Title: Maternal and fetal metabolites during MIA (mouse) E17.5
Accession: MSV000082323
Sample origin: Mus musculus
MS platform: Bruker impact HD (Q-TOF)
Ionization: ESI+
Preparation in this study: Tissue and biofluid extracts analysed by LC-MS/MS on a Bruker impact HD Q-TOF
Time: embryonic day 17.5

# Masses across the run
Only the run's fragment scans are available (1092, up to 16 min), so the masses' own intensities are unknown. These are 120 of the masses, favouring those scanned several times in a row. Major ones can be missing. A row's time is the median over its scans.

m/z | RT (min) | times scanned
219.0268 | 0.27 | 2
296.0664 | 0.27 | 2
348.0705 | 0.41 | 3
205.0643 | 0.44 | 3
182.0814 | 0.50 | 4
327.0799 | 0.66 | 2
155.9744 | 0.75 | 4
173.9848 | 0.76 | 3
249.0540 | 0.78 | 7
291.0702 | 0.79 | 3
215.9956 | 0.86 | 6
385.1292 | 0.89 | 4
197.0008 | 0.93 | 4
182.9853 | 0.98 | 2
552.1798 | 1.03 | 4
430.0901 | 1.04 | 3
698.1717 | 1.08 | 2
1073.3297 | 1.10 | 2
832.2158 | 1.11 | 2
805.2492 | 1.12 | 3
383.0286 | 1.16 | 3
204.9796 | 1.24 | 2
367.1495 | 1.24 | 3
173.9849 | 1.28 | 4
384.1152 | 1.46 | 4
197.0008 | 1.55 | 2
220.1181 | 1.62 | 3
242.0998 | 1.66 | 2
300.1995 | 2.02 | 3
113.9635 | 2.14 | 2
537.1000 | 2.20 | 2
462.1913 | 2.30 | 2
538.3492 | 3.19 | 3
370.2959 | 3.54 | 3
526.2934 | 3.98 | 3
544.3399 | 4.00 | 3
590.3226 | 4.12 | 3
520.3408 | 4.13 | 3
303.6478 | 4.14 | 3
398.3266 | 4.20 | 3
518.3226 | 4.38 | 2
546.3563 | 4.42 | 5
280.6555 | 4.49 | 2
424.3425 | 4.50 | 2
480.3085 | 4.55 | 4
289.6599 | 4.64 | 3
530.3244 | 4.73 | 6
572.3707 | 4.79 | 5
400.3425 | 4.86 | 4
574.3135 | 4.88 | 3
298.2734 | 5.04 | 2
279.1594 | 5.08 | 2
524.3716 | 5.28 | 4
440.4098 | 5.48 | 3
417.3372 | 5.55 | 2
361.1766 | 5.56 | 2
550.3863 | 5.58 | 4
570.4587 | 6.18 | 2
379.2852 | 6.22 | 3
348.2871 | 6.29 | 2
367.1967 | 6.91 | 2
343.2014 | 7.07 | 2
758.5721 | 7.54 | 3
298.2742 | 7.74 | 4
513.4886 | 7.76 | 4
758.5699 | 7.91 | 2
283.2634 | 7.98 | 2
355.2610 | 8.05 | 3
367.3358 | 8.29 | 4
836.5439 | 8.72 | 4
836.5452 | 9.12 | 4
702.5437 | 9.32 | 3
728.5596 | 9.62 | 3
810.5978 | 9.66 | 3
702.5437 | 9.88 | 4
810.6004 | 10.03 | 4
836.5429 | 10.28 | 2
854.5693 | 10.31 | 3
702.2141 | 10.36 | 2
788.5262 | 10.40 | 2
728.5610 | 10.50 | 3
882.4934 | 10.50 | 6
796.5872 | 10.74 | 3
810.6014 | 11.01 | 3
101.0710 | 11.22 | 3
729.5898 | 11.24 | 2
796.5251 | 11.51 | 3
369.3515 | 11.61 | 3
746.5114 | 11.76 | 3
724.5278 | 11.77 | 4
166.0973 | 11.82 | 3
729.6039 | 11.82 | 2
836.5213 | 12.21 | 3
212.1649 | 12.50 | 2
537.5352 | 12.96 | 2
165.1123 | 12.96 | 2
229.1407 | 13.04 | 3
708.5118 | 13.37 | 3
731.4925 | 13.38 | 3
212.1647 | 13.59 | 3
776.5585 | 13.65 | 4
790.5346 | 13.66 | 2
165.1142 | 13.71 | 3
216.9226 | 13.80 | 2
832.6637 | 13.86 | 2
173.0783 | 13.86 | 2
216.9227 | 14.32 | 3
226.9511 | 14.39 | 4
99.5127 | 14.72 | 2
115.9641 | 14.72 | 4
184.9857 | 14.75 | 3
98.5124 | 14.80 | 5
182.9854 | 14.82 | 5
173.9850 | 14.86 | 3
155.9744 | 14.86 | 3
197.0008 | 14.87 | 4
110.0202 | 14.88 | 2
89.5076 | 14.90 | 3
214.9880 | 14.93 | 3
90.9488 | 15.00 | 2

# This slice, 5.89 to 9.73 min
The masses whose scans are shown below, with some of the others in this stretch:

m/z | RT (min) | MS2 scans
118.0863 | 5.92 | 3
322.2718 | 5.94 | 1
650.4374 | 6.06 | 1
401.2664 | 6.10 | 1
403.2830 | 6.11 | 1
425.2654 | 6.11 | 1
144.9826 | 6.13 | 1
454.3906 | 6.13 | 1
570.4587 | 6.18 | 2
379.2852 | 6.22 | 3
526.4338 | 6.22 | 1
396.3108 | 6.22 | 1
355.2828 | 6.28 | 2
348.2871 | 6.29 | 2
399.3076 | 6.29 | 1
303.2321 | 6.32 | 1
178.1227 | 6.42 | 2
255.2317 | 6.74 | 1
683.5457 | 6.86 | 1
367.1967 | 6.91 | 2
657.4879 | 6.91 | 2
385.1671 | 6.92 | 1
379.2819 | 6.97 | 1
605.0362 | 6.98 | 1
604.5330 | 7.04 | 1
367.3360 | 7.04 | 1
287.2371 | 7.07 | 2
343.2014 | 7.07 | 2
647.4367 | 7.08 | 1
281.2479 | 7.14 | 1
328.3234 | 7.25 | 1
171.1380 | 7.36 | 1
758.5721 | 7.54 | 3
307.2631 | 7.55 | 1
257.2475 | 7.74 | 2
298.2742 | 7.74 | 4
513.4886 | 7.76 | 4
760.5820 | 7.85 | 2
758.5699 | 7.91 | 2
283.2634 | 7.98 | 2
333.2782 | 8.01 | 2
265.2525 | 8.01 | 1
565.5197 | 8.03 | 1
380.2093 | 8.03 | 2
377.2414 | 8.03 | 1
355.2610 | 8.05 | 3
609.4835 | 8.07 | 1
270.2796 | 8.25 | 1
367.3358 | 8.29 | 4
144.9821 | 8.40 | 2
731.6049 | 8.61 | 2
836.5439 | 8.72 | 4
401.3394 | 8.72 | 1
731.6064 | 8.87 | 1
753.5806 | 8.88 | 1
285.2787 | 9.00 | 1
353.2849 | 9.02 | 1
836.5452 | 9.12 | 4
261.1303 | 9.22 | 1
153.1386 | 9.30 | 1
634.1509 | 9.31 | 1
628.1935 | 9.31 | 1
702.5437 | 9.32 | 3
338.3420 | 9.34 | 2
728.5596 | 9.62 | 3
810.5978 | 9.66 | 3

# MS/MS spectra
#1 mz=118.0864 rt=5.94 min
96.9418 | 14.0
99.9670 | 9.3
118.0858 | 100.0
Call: Best ion formula, uncertain: C5H12NO2+. This scan alone may not settle the call.

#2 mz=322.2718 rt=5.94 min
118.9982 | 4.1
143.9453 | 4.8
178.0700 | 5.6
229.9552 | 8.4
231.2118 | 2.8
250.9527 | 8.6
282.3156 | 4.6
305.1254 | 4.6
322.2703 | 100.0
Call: Best ion formula, uncertain: C18H37NNaO2+. This ion alone may not settle the call.

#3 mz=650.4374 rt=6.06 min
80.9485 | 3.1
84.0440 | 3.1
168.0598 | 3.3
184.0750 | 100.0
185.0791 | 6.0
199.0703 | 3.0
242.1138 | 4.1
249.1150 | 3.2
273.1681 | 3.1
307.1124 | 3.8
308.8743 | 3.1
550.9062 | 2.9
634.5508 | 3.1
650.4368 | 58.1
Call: Tentatively the lipid PC 25:1;O (C33H64NO9P, [M+H]+). This scan alone may not settle the call.
Peak formulas, by exact mass:
  m/z 650.4368 C33H65NO9P+ (precursor)
  m/z 184.0750 C12H10NO+

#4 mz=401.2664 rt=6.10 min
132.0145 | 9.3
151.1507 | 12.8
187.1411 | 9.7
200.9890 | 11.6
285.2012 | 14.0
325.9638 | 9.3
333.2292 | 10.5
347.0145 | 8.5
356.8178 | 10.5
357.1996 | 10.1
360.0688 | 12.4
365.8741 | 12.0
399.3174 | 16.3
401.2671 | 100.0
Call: Best ion formula, uncertain: C23H38NaO4+. This ion alone may not settle the call.

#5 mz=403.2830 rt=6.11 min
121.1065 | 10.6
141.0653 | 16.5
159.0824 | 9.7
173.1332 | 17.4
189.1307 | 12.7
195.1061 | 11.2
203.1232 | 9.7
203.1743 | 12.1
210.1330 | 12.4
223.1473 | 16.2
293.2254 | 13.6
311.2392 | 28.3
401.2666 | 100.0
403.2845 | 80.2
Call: Fragments with one fitting formula: 141.0653 C6H9N2O2+. No confident formula. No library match.

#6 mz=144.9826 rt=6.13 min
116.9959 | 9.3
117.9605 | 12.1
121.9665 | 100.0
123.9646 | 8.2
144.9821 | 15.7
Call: Reads as inorganic or metal-containing ion.

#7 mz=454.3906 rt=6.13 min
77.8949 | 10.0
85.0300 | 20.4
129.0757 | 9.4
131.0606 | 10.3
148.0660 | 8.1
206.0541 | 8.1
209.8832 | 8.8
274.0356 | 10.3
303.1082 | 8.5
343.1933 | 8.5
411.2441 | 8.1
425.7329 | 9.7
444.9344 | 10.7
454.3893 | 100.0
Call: Best ion formula, uncertain: C27H52NO4+. This scan alone may not settle the call.

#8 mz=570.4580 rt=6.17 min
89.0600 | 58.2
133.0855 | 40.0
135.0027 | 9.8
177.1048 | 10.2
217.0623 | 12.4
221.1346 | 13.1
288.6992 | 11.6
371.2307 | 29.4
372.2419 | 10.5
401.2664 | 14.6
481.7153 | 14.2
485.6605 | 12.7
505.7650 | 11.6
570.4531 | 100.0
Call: Fragments with one fitting formula: 133.0855 C6H13O3+, 89.0600 C4H9O2+. Often a marker: 133.0855 (polyethylene glycol unit), 89.0600 (polyethylene glycol unit); isomers are possible. No confident formula. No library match.

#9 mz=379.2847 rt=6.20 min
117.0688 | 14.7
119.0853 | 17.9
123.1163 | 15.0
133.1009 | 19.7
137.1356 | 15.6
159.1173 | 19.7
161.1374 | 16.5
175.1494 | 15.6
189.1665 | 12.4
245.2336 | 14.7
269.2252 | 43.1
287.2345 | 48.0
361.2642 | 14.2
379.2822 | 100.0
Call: Best ion formula, uncertain: C23H39O4+.

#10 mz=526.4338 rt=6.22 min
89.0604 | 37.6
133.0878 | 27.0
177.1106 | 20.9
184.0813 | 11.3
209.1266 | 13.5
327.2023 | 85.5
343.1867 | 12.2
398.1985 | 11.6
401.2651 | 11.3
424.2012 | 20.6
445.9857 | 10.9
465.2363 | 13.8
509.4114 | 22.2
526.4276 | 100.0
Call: Best ion formula, uncertain: C27H60NO8+. The call may need more than this one scan.

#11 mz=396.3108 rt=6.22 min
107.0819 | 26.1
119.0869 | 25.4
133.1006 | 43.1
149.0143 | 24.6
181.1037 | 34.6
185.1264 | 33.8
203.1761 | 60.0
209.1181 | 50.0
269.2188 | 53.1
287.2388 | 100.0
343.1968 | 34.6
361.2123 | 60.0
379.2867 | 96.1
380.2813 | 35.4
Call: Composition C23H42NO4+; not identified further. Much of the strong signal is not assigned to this ion.

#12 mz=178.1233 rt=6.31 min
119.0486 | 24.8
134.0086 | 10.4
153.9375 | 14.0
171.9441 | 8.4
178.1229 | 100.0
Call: Best ion formula, uncertain: C11H16NO+. This scan alone may not settle the call.

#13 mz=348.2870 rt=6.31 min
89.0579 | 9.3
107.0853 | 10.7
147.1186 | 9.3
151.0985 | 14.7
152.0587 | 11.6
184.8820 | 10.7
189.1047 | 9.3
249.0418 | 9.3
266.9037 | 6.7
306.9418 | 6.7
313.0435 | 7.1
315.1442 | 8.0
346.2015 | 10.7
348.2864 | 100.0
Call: Best ion formula, uncertain: C20H39NNaO2+. This ion alone may not settle the call.

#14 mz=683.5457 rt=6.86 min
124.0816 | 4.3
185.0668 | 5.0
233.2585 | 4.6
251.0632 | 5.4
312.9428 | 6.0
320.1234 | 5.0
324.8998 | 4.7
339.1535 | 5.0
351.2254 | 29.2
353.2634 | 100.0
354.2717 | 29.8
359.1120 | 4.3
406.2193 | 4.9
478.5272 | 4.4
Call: Best ion formula, uncertain: C38H76NaO8+. This ion alone may not settle the call.

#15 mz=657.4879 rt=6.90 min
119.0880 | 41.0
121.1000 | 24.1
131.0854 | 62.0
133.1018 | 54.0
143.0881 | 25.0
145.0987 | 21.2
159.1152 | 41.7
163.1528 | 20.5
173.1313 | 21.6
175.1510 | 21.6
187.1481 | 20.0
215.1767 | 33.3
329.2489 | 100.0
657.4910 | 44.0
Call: Best ion formula, uncertain: C44H65O4+.

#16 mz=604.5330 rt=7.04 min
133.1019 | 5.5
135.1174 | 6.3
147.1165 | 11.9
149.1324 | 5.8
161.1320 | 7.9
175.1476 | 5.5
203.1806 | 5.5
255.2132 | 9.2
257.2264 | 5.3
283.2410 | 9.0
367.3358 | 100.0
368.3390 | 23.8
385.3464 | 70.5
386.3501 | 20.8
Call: Fragments with one fitting formula: 161.1320 C12H17+, 149.1324 C11H17+, 147.1165 C11H15+. No confident formula. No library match.

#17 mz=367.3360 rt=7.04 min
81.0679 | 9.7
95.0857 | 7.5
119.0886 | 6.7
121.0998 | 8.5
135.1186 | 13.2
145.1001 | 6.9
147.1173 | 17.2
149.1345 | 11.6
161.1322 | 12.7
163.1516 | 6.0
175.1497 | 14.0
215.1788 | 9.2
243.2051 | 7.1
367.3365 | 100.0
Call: Composition C27H43+; not identified further.

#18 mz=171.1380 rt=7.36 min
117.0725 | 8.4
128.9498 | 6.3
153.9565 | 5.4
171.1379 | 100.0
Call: Best ion formula, uncertain: C10H19O2+.

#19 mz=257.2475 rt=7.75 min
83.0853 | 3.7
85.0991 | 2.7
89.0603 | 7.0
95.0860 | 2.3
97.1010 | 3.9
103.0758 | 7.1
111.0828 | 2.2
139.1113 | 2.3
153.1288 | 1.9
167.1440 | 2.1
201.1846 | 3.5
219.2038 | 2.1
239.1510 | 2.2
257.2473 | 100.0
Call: Composition C16H33O2+; not identified further. Likely class: Fatty Acyls. May be an in-source fragment.
Peak formulas, by exact mass:
  m/z 257.2473 C16H33O2+ (precursor)
  m/z 201.1846 C12H25O2+ loss of C4H8
  m/z 139.1113 C9H15O+
  m/z 103.0758 C5H11O2+
  m/z 97.1010 C7H13+
  m/z 95.0860 C7H11+
  m/z 83.0853 C6H11+

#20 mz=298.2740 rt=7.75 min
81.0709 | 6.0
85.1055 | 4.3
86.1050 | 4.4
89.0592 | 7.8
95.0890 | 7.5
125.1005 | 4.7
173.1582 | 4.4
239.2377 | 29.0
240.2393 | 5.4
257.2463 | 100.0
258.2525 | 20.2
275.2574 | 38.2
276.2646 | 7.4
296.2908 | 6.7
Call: Composition C18H36NO2+; not identified further. This ion alone may not settle the call.
Peak formulas, by exact mass:
  m/z 257.2463 C16H33O2+ loss of C2H3N

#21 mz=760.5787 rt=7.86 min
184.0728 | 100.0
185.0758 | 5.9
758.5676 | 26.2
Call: Tentatively the lipid PC 34:2 (C42H80NO8P, [M+H]+). What was isolated is the M+2 isotope of that ion.

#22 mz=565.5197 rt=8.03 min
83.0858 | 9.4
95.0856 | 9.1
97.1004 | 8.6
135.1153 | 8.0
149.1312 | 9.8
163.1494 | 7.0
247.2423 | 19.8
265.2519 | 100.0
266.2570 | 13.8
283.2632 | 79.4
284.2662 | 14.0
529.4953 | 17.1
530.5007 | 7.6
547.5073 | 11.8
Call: Composition C36H69O4+; not identified further.
Peak formulas, by exact mass:
  m/z 547.5073 C36H67O3+ loss of H2O
  m/z 529.4953 C36H65O2+ loss of 2 H2O
  m/z 283.2632 C18H35O2+
  m/z 265.2519 C18H33O+
  m/z 247.2423 C18H31+
  m/z 97.1004 C7H13+
  m/z 95.0856 C7H11+
  m/z 83.0858 C6H11+

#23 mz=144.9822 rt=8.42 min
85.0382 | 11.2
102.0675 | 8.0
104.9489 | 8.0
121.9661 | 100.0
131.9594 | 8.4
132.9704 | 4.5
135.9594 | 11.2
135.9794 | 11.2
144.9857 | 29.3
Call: Best ion formula, uncertain: C5H2N2NaS+. Much of the strong signal is not assigned to this ion.

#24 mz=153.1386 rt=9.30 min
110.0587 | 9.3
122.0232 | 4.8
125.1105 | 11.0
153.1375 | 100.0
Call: Best ion formula, uncertain: C9H17N2+.

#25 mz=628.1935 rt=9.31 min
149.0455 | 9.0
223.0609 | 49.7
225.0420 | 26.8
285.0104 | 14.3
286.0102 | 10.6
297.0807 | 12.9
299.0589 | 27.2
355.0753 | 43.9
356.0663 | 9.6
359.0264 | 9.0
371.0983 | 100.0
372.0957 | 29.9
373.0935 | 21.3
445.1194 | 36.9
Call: Reads as siloxane background ion.

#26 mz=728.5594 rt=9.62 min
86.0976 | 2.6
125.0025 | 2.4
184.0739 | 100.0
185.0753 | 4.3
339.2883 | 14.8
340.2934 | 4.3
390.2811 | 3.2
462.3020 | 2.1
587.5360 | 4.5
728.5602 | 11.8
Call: Composition C41H79NO7P+; not identified further.
Peak formulas, by exact mass:
  m/z 728.5602 C41H79NO7P+ (precursor)
  m/z 339.2883 C21H39O3+
  m/z 184.0739 C5H15NO4P+

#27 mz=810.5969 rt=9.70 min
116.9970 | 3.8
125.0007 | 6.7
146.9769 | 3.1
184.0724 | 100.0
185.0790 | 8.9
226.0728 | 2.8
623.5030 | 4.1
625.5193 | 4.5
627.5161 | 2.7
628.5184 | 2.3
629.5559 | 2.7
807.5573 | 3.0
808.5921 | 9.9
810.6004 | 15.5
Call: Ion C46H85NO8P+, likely [M+H]+ of C46H84NO8P; structure open.
Peak formulas, by exact mass:
  m/z 810.6004 C46H85NO8P+ (precursor)
  m/z 625.5193 C41H69O4+
  m/z 184.0724 C5H15NO4P+

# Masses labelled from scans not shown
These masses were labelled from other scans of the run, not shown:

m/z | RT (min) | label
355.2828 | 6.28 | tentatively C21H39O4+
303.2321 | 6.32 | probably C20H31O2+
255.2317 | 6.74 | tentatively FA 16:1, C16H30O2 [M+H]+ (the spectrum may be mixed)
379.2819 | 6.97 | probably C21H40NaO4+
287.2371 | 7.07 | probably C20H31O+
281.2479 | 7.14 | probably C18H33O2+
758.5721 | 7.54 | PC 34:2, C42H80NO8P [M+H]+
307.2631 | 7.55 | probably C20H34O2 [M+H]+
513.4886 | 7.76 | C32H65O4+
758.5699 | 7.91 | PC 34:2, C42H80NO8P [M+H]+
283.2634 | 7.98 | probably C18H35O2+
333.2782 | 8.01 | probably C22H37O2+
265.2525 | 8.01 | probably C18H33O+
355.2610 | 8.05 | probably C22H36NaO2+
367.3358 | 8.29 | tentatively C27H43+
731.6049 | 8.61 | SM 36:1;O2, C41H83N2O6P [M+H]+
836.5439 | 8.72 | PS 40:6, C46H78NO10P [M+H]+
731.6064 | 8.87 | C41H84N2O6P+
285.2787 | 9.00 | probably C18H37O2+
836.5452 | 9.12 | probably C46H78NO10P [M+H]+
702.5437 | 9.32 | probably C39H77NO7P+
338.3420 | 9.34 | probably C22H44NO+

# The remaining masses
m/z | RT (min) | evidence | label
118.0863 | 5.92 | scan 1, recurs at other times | tentatively C5H12NO2+ (perhaps background, or a peak's tail)
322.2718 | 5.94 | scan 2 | tentatively C18H37NNaO2+
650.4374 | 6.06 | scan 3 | tentatively PC 25:1;O, C33H64NO9P [M+H]+
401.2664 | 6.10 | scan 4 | tentatively C23H38NaO4+
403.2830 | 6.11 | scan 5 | no label
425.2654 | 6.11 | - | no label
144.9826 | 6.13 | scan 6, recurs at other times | probably an inorganic or metal-containing ion (perhaps background, or a peak's tail)
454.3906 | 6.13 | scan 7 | tentatively C27H52NO4+
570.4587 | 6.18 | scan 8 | no label
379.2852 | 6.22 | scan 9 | tentatively C23H39O4+
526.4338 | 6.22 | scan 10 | tentatively C27H60NO8+
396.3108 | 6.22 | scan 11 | probably C23H42NO4+ (the spectrum may be mixed)
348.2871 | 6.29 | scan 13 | tentatively C20H39NNaO2+
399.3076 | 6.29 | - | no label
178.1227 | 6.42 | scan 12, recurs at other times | tentatively C11H16NO+ (perhaps background, or a peak's tail)
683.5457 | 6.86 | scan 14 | tentatively C38H76NaO8+
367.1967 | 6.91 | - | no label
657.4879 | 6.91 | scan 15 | tentatively C44H65O4+
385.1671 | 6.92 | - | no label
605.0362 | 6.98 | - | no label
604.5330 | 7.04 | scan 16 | no label
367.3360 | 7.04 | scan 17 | probably C27H43+
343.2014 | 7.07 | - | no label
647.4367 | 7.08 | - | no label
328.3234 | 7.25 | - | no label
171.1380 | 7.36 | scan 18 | tentatively C10H19O2+
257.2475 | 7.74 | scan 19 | C16H33O2+
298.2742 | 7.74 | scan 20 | probably C18H36NO2+
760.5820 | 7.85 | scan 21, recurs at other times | perhaps an isotope peak of C42H81NO8P+ (perhaps background, or a peak's tail)
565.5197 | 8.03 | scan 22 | C36H69O4+
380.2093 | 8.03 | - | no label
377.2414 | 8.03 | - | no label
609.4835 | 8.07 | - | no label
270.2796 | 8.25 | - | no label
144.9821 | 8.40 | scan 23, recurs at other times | tentatively C5H2N2NaS+ (the spectrum may be mixed) (perhaps background, or a peak's tail)
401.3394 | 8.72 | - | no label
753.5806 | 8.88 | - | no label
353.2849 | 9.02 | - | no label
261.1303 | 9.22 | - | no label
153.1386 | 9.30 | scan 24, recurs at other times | tentatively C9H17N2+ (perhaps background, or a peak's tail)
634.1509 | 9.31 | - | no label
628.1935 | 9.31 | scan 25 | probably a siloxane background ion
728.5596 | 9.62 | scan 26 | C41H79NO7P+
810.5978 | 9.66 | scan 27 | probably C46H84NO8P [M+H]+